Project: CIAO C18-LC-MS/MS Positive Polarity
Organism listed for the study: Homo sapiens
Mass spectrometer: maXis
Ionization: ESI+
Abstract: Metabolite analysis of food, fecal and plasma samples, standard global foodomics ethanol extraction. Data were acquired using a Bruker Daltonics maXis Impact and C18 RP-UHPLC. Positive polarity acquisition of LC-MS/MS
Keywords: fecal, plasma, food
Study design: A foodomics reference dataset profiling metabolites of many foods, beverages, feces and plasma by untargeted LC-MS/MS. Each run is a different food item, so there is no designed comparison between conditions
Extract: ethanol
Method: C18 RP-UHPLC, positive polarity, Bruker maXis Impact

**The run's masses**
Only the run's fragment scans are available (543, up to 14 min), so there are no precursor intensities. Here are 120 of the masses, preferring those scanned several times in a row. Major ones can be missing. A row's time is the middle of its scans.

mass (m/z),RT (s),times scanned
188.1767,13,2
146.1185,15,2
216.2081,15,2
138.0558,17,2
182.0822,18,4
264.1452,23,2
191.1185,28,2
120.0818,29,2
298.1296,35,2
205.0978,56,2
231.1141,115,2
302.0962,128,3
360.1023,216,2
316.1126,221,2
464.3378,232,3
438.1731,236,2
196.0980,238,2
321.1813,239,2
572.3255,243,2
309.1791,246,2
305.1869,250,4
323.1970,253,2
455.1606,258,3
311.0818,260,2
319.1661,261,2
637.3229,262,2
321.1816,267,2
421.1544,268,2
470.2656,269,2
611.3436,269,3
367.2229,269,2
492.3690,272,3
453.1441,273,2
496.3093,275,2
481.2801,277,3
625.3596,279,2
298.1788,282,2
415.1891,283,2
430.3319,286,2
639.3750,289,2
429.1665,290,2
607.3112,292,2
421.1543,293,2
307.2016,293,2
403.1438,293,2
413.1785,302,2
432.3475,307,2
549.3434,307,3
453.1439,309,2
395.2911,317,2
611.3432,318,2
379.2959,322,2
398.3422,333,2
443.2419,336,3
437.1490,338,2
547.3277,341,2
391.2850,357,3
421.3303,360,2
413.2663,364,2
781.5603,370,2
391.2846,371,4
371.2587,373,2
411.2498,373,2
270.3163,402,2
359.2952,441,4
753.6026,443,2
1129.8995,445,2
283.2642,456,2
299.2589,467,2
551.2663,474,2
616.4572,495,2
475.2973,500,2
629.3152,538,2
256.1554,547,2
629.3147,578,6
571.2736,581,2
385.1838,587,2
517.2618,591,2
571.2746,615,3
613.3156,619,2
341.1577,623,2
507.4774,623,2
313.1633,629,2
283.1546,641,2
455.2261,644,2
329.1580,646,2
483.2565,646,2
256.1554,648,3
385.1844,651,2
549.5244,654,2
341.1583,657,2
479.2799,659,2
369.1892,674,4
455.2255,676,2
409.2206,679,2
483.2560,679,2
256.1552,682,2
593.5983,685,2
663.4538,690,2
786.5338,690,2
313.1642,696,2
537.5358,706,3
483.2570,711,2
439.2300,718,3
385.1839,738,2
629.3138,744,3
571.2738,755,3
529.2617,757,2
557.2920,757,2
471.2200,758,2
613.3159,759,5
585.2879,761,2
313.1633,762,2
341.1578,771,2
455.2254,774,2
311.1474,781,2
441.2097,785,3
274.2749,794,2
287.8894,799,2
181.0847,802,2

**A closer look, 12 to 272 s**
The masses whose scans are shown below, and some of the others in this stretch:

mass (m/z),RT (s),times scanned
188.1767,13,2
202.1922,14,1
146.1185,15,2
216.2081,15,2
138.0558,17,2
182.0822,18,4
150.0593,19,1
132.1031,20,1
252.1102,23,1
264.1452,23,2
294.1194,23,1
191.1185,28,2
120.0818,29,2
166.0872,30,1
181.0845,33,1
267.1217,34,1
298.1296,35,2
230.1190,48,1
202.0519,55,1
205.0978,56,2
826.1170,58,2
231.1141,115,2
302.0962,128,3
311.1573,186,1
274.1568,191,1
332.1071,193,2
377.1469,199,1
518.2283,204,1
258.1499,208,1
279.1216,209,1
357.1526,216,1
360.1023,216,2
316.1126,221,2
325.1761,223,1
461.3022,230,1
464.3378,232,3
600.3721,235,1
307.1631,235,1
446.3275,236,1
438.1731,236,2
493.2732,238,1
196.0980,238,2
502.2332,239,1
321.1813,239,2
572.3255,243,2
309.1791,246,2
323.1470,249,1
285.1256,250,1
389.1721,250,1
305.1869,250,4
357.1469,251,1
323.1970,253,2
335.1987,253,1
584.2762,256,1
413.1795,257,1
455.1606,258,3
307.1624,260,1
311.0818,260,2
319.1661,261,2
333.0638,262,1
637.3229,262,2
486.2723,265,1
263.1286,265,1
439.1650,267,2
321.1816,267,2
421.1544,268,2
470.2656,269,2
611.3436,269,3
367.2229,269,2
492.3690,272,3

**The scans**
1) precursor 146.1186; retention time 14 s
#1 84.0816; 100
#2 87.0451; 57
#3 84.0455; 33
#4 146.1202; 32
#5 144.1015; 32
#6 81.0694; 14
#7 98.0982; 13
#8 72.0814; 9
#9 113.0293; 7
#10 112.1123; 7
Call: Composition C7H16NO2+; not identified further.
Peak formulas, by exact mass: 72.0814: C4H10N+ (loss of C3H6O2) | 81.0694: C6H9+ | 84.0455: C4H6NO+ | 84.0816: C5H10N+ (loss of C2H6O2) | 87.0451: C4H7O2+ (loss of C3H9N)

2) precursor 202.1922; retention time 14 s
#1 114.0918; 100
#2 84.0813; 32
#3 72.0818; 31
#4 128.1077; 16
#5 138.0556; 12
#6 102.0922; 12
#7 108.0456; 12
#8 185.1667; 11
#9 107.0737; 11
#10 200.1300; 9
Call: Ion C10H24N3O+, likely [M+H]+ of C10H23N3O; structure open.
Chance of each structure for C10H23N3O [M+H]+: N-[4-(4-aminobutylamino)butyl]acetamide, CC(=O)NCCCCNCCCCN: 0.23 | N-[3-(4-aminobutylamino)propyl]propanamide, CCC(=O)NCCCNCCCCN (in silico): 0.04 | CCC(=O)NCCCCNCCCN (in silico): 0.04 | none of these: 0.69
Peak formulas, by exact mass: 72.0818: C4H10N+ (loss of C6H14N2O) | 84.0813: C5H10N+ (loss of C5H14N2O) | 102.0922: C5H12NO+ (loss of C5H12N2) | 107.0737: C7H9N+• | 114.0918: C6H12NO+ (loss of C4H12N2) | 128.1077: C7H14NO+ (loss of C3H10N2) | 185.1667: C10H21N2O+ (loss of NH3)

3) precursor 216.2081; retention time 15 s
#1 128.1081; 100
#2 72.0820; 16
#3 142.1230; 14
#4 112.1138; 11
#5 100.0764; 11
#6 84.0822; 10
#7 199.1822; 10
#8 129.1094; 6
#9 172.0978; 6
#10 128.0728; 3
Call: Ion C11H26N3O+, likely [M+H]+ of C11H25N3O; structure open.
Chance of each structure for C11H25N3O [M+H]+: CCCC(=O)NCCCNCCCCN (in silico): 0.11 | N-[3-(4-aminobutylamino)propyl]-2-methylpropanamide, CC(C)C(=O)NCCCNCCCCN (in silico): 0.04 | none of these: 0.85
Peak formulas, by exact mass: 72.0820: C4H10N+ (loss of C7H16N2O) | 84.0822: C5H10N+ (loss of C6H16N2O) | 100.0764: C5H10NO+ (loss of C6H16N2) | 128.1081: C7H14NO+ (loss of C4H12N2) | 142.1230: C8H16NO+ (loss of C3H10N2) | 199.1822: C11H23N2O+ (loss of NH3)

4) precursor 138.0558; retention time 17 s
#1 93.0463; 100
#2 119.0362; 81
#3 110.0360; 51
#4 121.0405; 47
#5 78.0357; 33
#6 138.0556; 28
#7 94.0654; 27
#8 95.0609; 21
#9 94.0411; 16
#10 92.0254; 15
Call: Composition C7H8NO2+; not identified further. A better scan would help confirm this.

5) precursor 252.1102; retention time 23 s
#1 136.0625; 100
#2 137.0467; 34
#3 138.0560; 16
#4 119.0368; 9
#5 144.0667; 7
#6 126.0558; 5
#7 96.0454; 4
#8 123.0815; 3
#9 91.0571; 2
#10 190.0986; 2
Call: Tentatively Deoxyadenosine, Nc1ncnc2c1ncn2C1CC(O)C(CO)O1 (C10H13N5O3, [M+H]+).
Chance of each structure for C10H13N5O3 [M+H]+: Deoxyadenosine, Nc1ncnc2c1ncn2C1CC(O)C(CO)O1: 0.58 | 5'-deoxyadenosine, CC1OC(n2cnc3c(N)ncnc32)C(O)C1O: 0.04 | cordycepin, Nc1ncnc2c1ncn2C1OC(CO)CC1O: 0.04 | none of these: 0.34
Peak formulas, by exact mass: 119.0368: C5H3N4+ (loss of C5H11NO3) | 126.0558: C6H8NO2+ (loss of C4H6N4O) | 136.0625: C5H6N5+ (loss of C5H8O3) | 138.0560: C7H8NO2+ (loss of C3H6N4O) | 144.0667: C6H10NO3+ (loss of C4H4N4)

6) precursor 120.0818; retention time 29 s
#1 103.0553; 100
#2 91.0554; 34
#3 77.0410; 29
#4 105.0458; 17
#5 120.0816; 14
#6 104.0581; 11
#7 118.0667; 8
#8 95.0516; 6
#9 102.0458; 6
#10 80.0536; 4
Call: Best ion formula, uncertain: C8H10N+. A better scan would help confirm this.
Peak formulas, by exact mass: 91.0554: C7H7+ (loss of CH3N) | 103.0553: C8H7+ (loss of NH3) | 120.0816: precursor

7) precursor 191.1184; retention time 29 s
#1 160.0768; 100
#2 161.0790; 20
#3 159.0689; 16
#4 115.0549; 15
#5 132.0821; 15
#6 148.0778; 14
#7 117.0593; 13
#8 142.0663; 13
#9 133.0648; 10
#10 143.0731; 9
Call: [M+H]+ of C11H14N2O, probably N-Methylserotonin, CNCCc1c[nH]c2ccc(O)cc12.
Chance of each structure for C11H14N2O [M+H]+: N-Methylserotonin, CNCCc1c[nH]c2ccc(O)cc12: 0.71 | none of these: 0.29
Peak formulas, by exact mass: 115.0549: C9H7+ (loss of C2H8N2O) | 132.0821: C9H10N+ (loss of C2H5NO) | 133.0648: C9H9O+ (loss of C2H6N2) | 142.0663: C10H8N+ | 159.0689: C10H9NO+• | 160.0768: C10H10NO+ (loss of CH5N)

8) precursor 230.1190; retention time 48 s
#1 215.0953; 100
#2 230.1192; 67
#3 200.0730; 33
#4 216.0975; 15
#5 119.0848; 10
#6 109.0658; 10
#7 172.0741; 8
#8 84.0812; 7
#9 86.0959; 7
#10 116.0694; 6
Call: Ion C14H16NO2+, likely [M+H]+ of C14H15NO2; structure open.
Peak formulas, by exact mass: 84.0812: C5H10N+ (loss of C9H6O2) | 109.0658: C7H9O+ (loss of C7H7NO) | 200.0730: C12H10NO2+ (loss of C2H6) | 215.0953: C13H13NO2+• | 230.1192: precursor

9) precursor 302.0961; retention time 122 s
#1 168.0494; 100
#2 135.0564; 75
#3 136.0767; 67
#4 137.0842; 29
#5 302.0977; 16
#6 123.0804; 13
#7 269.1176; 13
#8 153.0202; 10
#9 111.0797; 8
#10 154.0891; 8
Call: Tentatively Cc1c[nH]c(CSc2nc3ccc(O)cc3[nH]2)c(C)c1=O (C15H15N3O2S, [M+H]+).
Chance of each structure for C15H15N3O2S [M+H]+: Cc1c[nH]c(CSc2nc3ccc(O)cc3[nH]2)c(C)c1=O: 0.55 | COc1ccnc(CSc2nc3c(O)cccc3[nH]2)c1C (in silico): 0.04 | none of these: 0.41
Peak formulas, by exact mass: 135.0564: C7H7N2O+ (loss of C8H9NOS) | 136.0767: C8H10NO+ (loss of C7H6N2OS) | 137.0842: C8H11NO+• | 168.0494: C8H10NOS+ (loss of C7H6N2O) | 269.1176: C15H15N3O2+• | 302.0977: precursor

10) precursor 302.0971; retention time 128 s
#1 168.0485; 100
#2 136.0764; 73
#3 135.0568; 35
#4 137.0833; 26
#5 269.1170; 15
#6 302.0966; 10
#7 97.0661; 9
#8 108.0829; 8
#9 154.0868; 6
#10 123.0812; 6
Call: Tentatively Cc1c[nH]c(CSc2nc3ccc(O)cc3[nH]2)c(C)c1=O (C15H15N3O2S, [M+H]+).
Chance of each structure for C15H15N3O2S [M+H]+: Cc1c[nH]c(CSc2nc3ccc(O)cc3[nH]2)c(C)c1=O: 0.56 | COc1ccnc(CSc2nc3c(O)cccc3[nH]2)c1C (in silico): 0.04 | none of these: 0.40
Peak formulas, by exact mass: 97.0661: C6H9O+ | 135.0568: C7H7N2O+ (loss of C8H9NOS) | 136.0764: C8H10NO+ (loss of C7H6N2OS) | 137.0833: C8H11NO+• | 154.0868: C8H12NO2+ (loss of C7H4N2S) | 168.0485: C8H10NOS+ (loss of C7H6N2O) | 269.1170: C15H15N3O2+• | 302.0966: precursor

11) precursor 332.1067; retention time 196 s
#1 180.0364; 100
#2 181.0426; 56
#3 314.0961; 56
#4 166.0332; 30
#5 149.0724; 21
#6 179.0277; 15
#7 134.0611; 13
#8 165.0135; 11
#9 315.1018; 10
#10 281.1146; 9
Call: Ion C16H18N3O3S+, likely [M+H]+ of C16H17N3O3S; structure open. Class: Benzimidazoles.
Chance of each structure for C16H17N3O3S [M+H]+: COc1ccc2nc(SCc3[nH]cc(C)c(=O)c3CO)[nH]c2c1 (in silico): 0.16 | COc1ccc2nc(S(=O)Cc3[nH]cc(C)c(=O)c3C)[nH]c2c1: 0.05 | none of these: 0.79
Peak formulas, by exact mass: 134.0611: C8H8NO+ (loss of C8H10N2O2S) | 149.0724: C8H9N2O+ (loss of C8H9NO2S) | 165.0135: C7H5N2OS+ (loss of C9H13NO2) | 166.0332: C8H8NOS+ (loss of C8H10N2O2) | 179.0277: C8H7N2OS+ (loss of C8H11NO2) | 180.0364: C8H8N2OS+• | 314.0961: C16H16N3O2S+ (loss of H2O)

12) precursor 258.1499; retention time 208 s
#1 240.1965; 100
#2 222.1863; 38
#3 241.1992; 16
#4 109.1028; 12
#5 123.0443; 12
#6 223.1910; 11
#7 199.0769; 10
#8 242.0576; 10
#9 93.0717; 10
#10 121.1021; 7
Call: Precursor loses C3H9N to 199.0769. Small ions: 121.1021 C9H13+, 109.1028 C8H13+.

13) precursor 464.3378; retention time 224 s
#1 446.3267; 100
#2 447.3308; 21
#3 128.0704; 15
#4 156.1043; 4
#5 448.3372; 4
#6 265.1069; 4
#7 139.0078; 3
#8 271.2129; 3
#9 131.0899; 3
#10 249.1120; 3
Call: Ion C27H46NO5+, likely [M+H]+ of C27H45NO5; structure open.
Peak formulas, by exact mass: 128.0704: C6H10NO2+ | 446.3267: C27H44NO4+ (loss of H2O)

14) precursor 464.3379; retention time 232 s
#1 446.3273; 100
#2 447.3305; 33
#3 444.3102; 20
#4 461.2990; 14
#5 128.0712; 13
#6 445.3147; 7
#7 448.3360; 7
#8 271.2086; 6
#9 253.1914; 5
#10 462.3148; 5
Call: Best ion formula, uncertain: C27H46NO5+. This ion alone may not settle the call.
Peak formulas, by exact mass: 128.0712: C6H10NO2+ | 271.2086: C19H27O+ (loss of C8H19NO4) | 446.3273: C27H44NO4+ (loss of H2O)

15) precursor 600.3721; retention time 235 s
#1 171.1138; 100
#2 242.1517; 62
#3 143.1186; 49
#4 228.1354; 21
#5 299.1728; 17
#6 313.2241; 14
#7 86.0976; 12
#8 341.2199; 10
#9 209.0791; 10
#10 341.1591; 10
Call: Ion C27H50N7O8+, likely [M+H]+ of C27H49N7O8; structure open.
Peak formulas, by exact mass: 86.0976: C5H12N+ | 143.1186: C7H15N2O+ | 171.1138: C8H15N2O2+ | 228.1354: C10H18N3O3+ | 242.1517: C11H20N3O3+ | 313.2241: C15H29N4O3+

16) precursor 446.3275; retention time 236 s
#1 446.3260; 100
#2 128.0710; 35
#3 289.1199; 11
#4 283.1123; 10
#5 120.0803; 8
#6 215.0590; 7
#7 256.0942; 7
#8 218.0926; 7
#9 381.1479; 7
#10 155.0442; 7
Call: Best ion formula, uncertain: C27H44NO4+.

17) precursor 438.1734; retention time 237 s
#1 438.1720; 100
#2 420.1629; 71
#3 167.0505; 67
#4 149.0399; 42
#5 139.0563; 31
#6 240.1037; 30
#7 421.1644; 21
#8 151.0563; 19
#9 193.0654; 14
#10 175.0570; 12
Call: Best ion formula, uncertain: C22H26F2NO6+.
Chance of each structure for C22H25F2NO6 [M+H]+: OC1CC(C(O)CNCC(O)C2CC(O)c3cc(F)ccc3O2)Oc2ccc(F)cc21: 0.17 | Oc1cc2c(cc1F)OC(C(O)CNCC(O)C1CC(O)c3cc(F)ccc3O1)CC2: 0.03 | Oc1ccc2c(c1F)CCC(C(O)CNCC(O)C1CC(O)c3cc(F)ccc3O1)O2: 0.03 | none of these: 0.77
Peak formulas, by exact mass: 193.0654: C14H9O+ | 420.1629: C22H24F2NO5+ (loss of H2O) | 438.1720: precursor

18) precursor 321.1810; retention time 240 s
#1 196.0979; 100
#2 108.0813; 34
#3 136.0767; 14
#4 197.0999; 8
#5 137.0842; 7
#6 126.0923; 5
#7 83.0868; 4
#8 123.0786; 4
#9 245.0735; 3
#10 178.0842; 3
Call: Best ion formula, uncertain: C17H25N2O4+. A better scan would help confirm this.
Peak formulas, by exact mass: 83.0868: C6H11+ | 108.0813: C7H10N+ | 126.0923: C7H12NO+ (loss of C10H13NO3) | 136.0767: C8H10NO+ (loss of C9H15NO3) | 196.0979: C10H14NO3+ (loss of C7H11NO)

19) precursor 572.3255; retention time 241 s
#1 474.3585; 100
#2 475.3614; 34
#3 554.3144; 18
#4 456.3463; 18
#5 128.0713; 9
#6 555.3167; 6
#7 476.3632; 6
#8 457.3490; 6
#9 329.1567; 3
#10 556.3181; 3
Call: Best ion formula, uncertain: C29H50NO8S+.
Peak formulas, by exact mass: 128.0713: C6H10NO2+ | 474.3585: C29H48NO4+ (loss of H2O4S) | 554.3144: C29H48NO7S+ (loss of H2O)

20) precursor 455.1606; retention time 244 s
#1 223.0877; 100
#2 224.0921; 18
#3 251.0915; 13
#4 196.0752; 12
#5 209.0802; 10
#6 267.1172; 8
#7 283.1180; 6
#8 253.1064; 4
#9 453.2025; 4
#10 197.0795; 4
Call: Best ion formula, uncertain: C22H24ClN6O3+.
Chance of each structure for C22H23ClN6O3 [M+H]+: CC(O)CCc1nc(Cl)c(CO)n1Cc1ccc(-c2ccccc2-c2nn[nH]n2)c(O)c1 (in silico): 0.05 | CCCC(O)c1nc(Cl)c(CO)n1Cc1ccc(-c2cc(O)ccc2-c2nn[nH]n2)cc1 (in silico): 0.03 | CCCC(O)c1nc(Cl)c(CO)n1Cc1ccc(-c2ccccc2-c2nn[nH]n2)c(O)c1 (in silico): 0.03 | none of these: 0.89
Peak formulas, by exact mass: 196.0752: C7H15ClNO3+ | 223.0877: C14H11N2O+

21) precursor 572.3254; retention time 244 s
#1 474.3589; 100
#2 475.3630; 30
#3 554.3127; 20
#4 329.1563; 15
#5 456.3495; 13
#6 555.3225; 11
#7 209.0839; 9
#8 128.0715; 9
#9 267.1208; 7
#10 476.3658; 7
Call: Best ion formula, uncertain: C29H50NO8S+.
Peak formulas, by exact mass: 128.0715: C6H10NO2+ | 267.1208: C18H19S+ | 474.3589: C29H48NO4+ (loss of H2O4S) | 555.3225: C29H49NO7S+•

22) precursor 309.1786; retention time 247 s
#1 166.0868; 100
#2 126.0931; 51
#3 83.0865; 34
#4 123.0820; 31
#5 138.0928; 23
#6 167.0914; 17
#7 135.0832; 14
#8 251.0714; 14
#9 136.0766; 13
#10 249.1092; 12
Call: Formula candidates: C11H25N4O6+, score 0.21. Small ions: 138.0928 C8H12NO+, 126.0931 C7H12NO+, 83.0865 C6H11+.

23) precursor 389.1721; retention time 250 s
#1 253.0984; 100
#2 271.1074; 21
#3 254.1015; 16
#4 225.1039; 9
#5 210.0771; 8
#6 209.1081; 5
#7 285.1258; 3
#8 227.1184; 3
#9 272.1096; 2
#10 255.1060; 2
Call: Ion C20H25N2O6+, likely [M+H]+ of C20H24N2O6; structure open.
Chance of each structure for C20H24N2O6 [M+H]+: Nisoldipine, COC(=O)C1=C(C)NC(C)=C(C(=O)OCC(C)C)C1c1ccccc1[N+](=O)[O-]: 0.10 | COC(=O)C1=C(C)N(C)C(C)=C(C(=O)OC(C)C)C1c1ccccc1[N+](=O)[O-]: 0.08 | none of these: 0.82
Peak formulas, by exact mass: 209.1081: C14H13N2+ (loss of C6H12O6) | 210.0771: C10H12NO4+ (loss of C10H13NO2) | 225.1039: C14H13N2O+ (loss of C6H12O5) | 253.0984: C15H13N2O2+ (loss of C5H12O4)

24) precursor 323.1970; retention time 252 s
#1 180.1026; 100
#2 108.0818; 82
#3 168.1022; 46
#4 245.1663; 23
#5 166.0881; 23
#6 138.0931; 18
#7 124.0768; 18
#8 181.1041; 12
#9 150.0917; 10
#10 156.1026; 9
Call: Best ion formula, uncertain: C17H27N2O4+.
Peak formulas, by exact mass: 108.0818: C7H10N+ | 124.0768: C7H10NO+ (loss of C10H17NO3) | 138.0931: C8H12NO+ (loss of C9H15NO3) | 150.0917: C9H12NO+ (loss of C8H15NO3) | 156.1026: C8H14NO2+ (loss of C9H13NO2) | 166.0881: C9H12NO2+ (loss of C8H15NO2) | 168.1022: C9H14NO2+ (loss of C8H13NO2) | 180.1026: C10H14NO2+ (loss of C7H13NO2) | 245.1663: C15H21N2O+ (loss of C2H6O3)

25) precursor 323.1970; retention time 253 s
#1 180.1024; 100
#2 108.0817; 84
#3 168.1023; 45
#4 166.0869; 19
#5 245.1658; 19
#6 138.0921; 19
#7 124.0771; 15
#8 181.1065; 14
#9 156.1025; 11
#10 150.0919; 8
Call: Best ion formula, uncertain: C17H27N2O4+.
Peak formulas, by exact mass: 108.0817: C7H10N+ | 124.0771: C7H10NO+ (loss of C10H17NO3) | 138.0921: C8H12NO+ (loss of C9H15NO3) | 150.0919: C9H12NO+ (loss of C8H15NO3) | 156.1025: C8H14NO2+ (loss of C9H13NO2) | 166.0869: C9H12NO2+ (loss of C8H15NO2) | 168.1023: C9H14NO2+ (loss of C8H13NO2) | 180.1024: C10H14NO2+ (loss of C7H13NO2) | 245.1658: C15H21N2O+ (loss of C2H6O3)

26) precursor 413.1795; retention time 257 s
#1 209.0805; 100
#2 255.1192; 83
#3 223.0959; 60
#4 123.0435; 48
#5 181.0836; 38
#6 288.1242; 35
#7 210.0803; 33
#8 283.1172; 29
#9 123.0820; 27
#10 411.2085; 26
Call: Not annotated.

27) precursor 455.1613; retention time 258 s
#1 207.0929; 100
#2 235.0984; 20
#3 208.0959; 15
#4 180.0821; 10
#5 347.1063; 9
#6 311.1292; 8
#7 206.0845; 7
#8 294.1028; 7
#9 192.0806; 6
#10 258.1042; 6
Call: Ion C22H24ClN6O3+, likely [M+H]+ of C22H23ClN6O3; structure open. Class: Azoles.
Chance of each structure for C22H23ClN6O3 [M+H]+: CC(O)CC(O)c1nc(Cl)c(CO)n1Cc1ccc(-c2ccccc2-c2nn[nH]n2)cc1 (in silico): 0.17 | none of these: 0.83
Peak formulas, by exact mass: 180.0821: C13H10N+ | 207.0929: C14H11N2+ | 347.1063: C20H16ClN4+ (loss of C2H8N2O3)

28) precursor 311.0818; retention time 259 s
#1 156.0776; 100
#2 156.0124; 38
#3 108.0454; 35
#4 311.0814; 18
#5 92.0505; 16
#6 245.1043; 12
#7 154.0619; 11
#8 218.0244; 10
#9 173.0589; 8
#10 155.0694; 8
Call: [M+H]+ of C12H14N4O4S, probably Sulfadimethoxine, COc1cc(NS(=O)(=O)c2ccc(N)cc2)nc(OC)n1. Class: Benzene and substituted derivatives.
Chance of each structure for C12H14N4O4S [M+H]+: Sulfadimethoxine, COc1cc(NS(=O)(=O)c2ccc(N)cc2)nc(OC)n1: 0.79 | sulphamoprine, COc1cc(OC)nc(NS(=O)(=O)c2ccc(N)cc2)n1: 0.09 | Sulfadoxine, COc1ncnc(NS(=O)(=O)c2ccc(N)cc2)c1OC: 0.05 | none of these: 0.07
Peak formulas, by exact mass: 92.0505: C6H6N+ from *c1ccc(N)cc1 | 108.0454: C6H6NO+ | 154.0619: C6H8N3O2+ from *Nc1cc(OC)nc(OC)n1 | 156.0124: C6H6NO2S+ from *S(=O)(=O)c1ccc(N)cc1 | 156.0776: C6H10N3O2+ from *Nc1cc(OC)nc(OC)n1 | 218.0244: C6H8N3O4S+ from *S(=O)(=O)Nc1cc(OC)nc(OC)n1 | 245.1043: C12H13N4O2+ (loss of H2O2S) | 311.0814: precursor

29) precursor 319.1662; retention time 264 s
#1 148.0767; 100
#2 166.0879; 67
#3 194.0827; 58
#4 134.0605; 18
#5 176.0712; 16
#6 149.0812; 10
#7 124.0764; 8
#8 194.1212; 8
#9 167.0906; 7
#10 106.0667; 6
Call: Ion C17H23N2O4+, likely [M+H]+ of C17H22N2O4; structure open.
Peak formulas, by exact mass: 106.0667: C7H8N+ | 124.0764: C7H10NO+ (loss of C10H13NO3) | 134.0605: C8H8NO+ (loss of C9H15NO3) | 148.0767: C9H10NO+ (loss of C8H13NO3) | 166.0879: C9H12NO2+ (loss of C8H11NO2) | 176.0712: C10H10NO2+ (loss of C7H13NO2) | 194.0827: C10H12NO3+ (loss of C7H11NO)

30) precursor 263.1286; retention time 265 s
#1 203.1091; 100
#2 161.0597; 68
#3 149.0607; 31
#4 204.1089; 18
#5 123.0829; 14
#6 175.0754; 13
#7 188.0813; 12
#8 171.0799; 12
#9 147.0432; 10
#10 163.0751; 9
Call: Best ion formula, uncertain: C15H19O4+. The call may need more than this one scan.
Peak formulas, by exact mass: 149.0607: C9H9O2+ (loss of C6H10O2) | 161.0597: C10H9O2+ (loss of C5H10O2) | 175.0754: C11H11O2+ (loss of C4H8O2) | 203.1091: C13H15O2+ (loss of C2H4O2)

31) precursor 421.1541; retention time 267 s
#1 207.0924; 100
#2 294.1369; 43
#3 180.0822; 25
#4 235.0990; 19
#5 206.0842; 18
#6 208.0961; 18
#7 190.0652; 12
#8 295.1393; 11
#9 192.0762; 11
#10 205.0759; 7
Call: Formula C22H21ClN6O, ion [M+H]+. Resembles Losartan Carboxaldehyde (CCCCc1nc(Cl)c(C=O)n1Cc1ccc(-c2ccccc2-c2nn[nH]n2)cc1) but not peak for peak; possibly an isomer.
Peak formulas, by exact mass: 180.0822: C13H10N+ | 190.0652: C14H8N+ | 192.0762: C7H8N6O+• | 205.0759: C14H9N2+ | 206.0842: C14H10N2+• | 207.0924: C14H11N2+ | 235.0990: C14H11N4+ (loss of C8H11ClN2O)

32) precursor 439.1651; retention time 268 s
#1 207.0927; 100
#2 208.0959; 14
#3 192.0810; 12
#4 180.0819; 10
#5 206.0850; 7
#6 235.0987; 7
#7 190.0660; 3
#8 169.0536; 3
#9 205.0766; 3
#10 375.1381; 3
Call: [M+H]+ of C22H23ClN6O2; a weak lead is CC(O)CCc1nc(Cl)c(CO)n1Cc1ccc(-c2ccccc2-c2nn[nH]n2)cc1 or something close to it.
Chance of each structure for C22H23ClN6O2 [M+H]+: CC(O)CCc1nc(Cl)c(CO)n1Cc1ccc(-c2ccccc2-c2nn[nH]n2)cc1: 0.41 | CCCC(O)c1nc(Cl)c(CO)n1Cc1ccc(-c2ccccc2-c2nn[nH]n2)cc1: 0.06 | none of these: 0.53
Peak formulas, by exact mass: 180.0819: C13H10N+ | 192.0810: C14H10N+ | 207.0927: C14H11N2+ | 235.0987: C14H11N4+

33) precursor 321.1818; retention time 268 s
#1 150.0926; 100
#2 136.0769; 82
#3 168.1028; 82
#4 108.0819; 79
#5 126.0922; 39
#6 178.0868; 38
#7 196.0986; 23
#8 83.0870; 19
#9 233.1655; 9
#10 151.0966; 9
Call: Best ion formula, uncertain: C17H25N2O4+. A better scan would help confirm this.
Peak formulas, by exact mass: 83.0870: C6H11+ | 108.0819: C7H10N+ | 126.0922: C7H12NO+ (loss of C10H13NO3) | 136.0769: C8H10NO+ (loss of C9H15NO3) | 150.0926: C9H12NO+ (loss of C8H13NO3) | 168.1028: C9H14NO2+ (loss of C8H11NO2) | 178.0868: C10H12NO2+ (loss of C7H13NO2) | 196.0986: C10H14NO3+ (loss of C7H11NO) | 233.1655: C14H21N2O+ (loss of C3H4O3)

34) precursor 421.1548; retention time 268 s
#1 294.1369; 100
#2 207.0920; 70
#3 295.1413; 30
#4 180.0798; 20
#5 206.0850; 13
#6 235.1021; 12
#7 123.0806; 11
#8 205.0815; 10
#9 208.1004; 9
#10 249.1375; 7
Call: Elutes with scan 32, and together they fit one molecule, C22H23ClN6O2, as [M+H]+ there and [M+H-H2O]+ here. Going by this scan only: Tentatively Losartan Carboxaldehyde, CCCCc1nc(Cl)c(C=O)n1Cc1ccc(-c2ccccc2-c2nn[nH]n2)cc1 (C22H21ClN6O, [M+H]+).
Chance of each structure for C22H21ClN6O [M+H]+: Losartan Carboxaldehyde, CCCCc1nc(Cl)c(C=O)n1Cc1ccc(-c2ccccc2-c2nn[nH]n2)cc1: 0.58 | none of these: 0.42
Peak formulas, by exact mass: 206.0850: C14H10N2+• | 207.0920: C14H11N2+ | 235.1021: C13H16ClN2+ (loss of C9H6N4O) | 294.1369: C16H16N5O+ (loss of C6H6ClN)

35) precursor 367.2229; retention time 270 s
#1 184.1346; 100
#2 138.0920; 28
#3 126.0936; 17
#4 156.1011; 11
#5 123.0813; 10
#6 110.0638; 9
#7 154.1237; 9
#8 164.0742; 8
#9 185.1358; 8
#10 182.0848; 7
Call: Ion C19H31N2O5+, likely [M+H]+ of C19H30N2O5; structure open. A better scan would help confirm this.
Peak formulas, by exact mass: 138.0920: C8H12NO+ | 154.1237: C9H16NO+ | 184.1346: C10H18NO2+ (loss of C9H13NO3)

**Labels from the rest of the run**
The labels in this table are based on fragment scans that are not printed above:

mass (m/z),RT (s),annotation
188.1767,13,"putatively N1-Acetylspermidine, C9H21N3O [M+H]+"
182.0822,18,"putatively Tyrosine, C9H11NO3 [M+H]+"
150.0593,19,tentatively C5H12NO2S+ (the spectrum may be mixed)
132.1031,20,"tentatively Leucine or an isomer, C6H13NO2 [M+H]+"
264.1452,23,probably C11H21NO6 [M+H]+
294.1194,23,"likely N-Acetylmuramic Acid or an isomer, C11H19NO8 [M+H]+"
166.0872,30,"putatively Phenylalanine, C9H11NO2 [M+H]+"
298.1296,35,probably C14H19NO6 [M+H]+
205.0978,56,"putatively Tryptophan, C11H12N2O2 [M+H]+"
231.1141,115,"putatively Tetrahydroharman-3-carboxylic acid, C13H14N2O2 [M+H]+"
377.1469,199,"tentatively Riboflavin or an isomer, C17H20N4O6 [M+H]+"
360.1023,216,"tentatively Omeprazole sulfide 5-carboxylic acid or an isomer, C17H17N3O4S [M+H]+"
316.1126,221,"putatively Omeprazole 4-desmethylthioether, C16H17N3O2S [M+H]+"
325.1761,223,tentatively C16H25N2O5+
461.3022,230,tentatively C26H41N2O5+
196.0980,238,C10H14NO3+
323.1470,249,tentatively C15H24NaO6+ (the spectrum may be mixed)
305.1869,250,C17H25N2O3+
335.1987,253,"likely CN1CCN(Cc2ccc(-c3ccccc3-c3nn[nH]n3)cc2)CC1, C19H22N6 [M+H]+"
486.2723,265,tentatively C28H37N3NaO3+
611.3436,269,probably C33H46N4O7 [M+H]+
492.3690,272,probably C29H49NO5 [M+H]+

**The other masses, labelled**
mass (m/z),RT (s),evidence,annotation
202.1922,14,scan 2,probably C10H23N3O [M+H]+
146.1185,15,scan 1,C7H16NO2+
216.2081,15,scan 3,probably C11H25N3O [M+H]+
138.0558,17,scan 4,probably C7H8NO2+
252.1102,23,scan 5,"tentatively Deoxyadenosine, C10H13N5O3 [M+H]+"
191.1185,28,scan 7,"likely N-Methylserotonin, C11H14N2O [M+H]+"
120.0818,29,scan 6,tentatively C8H10N+
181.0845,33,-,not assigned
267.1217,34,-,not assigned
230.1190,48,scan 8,probably C14H15NO2 [M+H]+
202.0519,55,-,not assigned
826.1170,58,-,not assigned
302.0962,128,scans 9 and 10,"tentatively Cc1c[nH]c(CSc2nc3ccc(O)cc3[nH]2)c(C)c1=O, C15H15N3O2S [M+H]+"
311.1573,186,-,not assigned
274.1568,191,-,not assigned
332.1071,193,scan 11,probably C16H17N3O3S [M+H]+
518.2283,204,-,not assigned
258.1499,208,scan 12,not assigned
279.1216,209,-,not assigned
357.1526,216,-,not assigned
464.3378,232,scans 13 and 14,probably C27H45NO5 [M+H]+
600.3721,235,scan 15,probably C27H49N7O8 [M+H]+
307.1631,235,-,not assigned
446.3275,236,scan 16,tentatively C27H44NO4+
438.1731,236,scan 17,tentatively C22H26F2NO6+
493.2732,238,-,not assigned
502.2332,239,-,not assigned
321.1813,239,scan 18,tentatively C17H25N2O4+
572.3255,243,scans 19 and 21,tentatively C29H50NO8S+
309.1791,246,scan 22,not assigned
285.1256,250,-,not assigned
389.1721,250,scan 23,probably C20H24N2O6 [M+H]+
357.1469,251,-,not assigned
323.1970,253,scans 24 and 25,tentatively C17H27N2O4+
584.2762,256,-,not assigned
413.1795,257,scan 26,not assigned
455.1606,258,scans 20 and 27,probably C22H23ClN6O3 [M+H]+
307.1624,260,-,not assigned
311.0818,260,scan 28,"likely Sulfadimethoxine, C12H14N4O4S [M+H]+, often an added standard"
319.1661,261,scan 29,probably C17H22N2O4 [M+H]+
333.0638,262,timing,"probably [M+Na]+ of the molecule that gives 311.0818 (likely Sulfadimethoxine), often an added standard"
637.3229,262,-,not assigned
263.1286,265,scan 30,tentatively C15H19O4+
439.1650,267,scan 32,"tentatively CC(O)CCc1nc(Cl)c(CO)n1Cc1ccc(-c2ccccc2-c2nn[nH]n2)cc1 or an isomer, C22H23ClN6O2 [M+H]+"
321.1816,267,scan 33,tentatively C17H25N2O4+
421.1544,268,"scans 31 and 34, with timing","tentatively Losartan Carboxaldehyde or an isomer, C22H21ClN6O [M+H]+, though it may just be [M+H-H2O]+ of the molecule that gives 439.1650 (C22H23ClN6O2)"
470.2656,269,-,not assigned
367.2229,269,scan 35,probably C19H30N2O5 [M+H]+

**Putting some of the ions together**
- At 260 s, 2 masses probably come from one molecule, likely Sulfadimethoxine (C12H14N4O4S), often an added standard: 311.0818 [M+H]+ and 333.0638 [M+Na]+.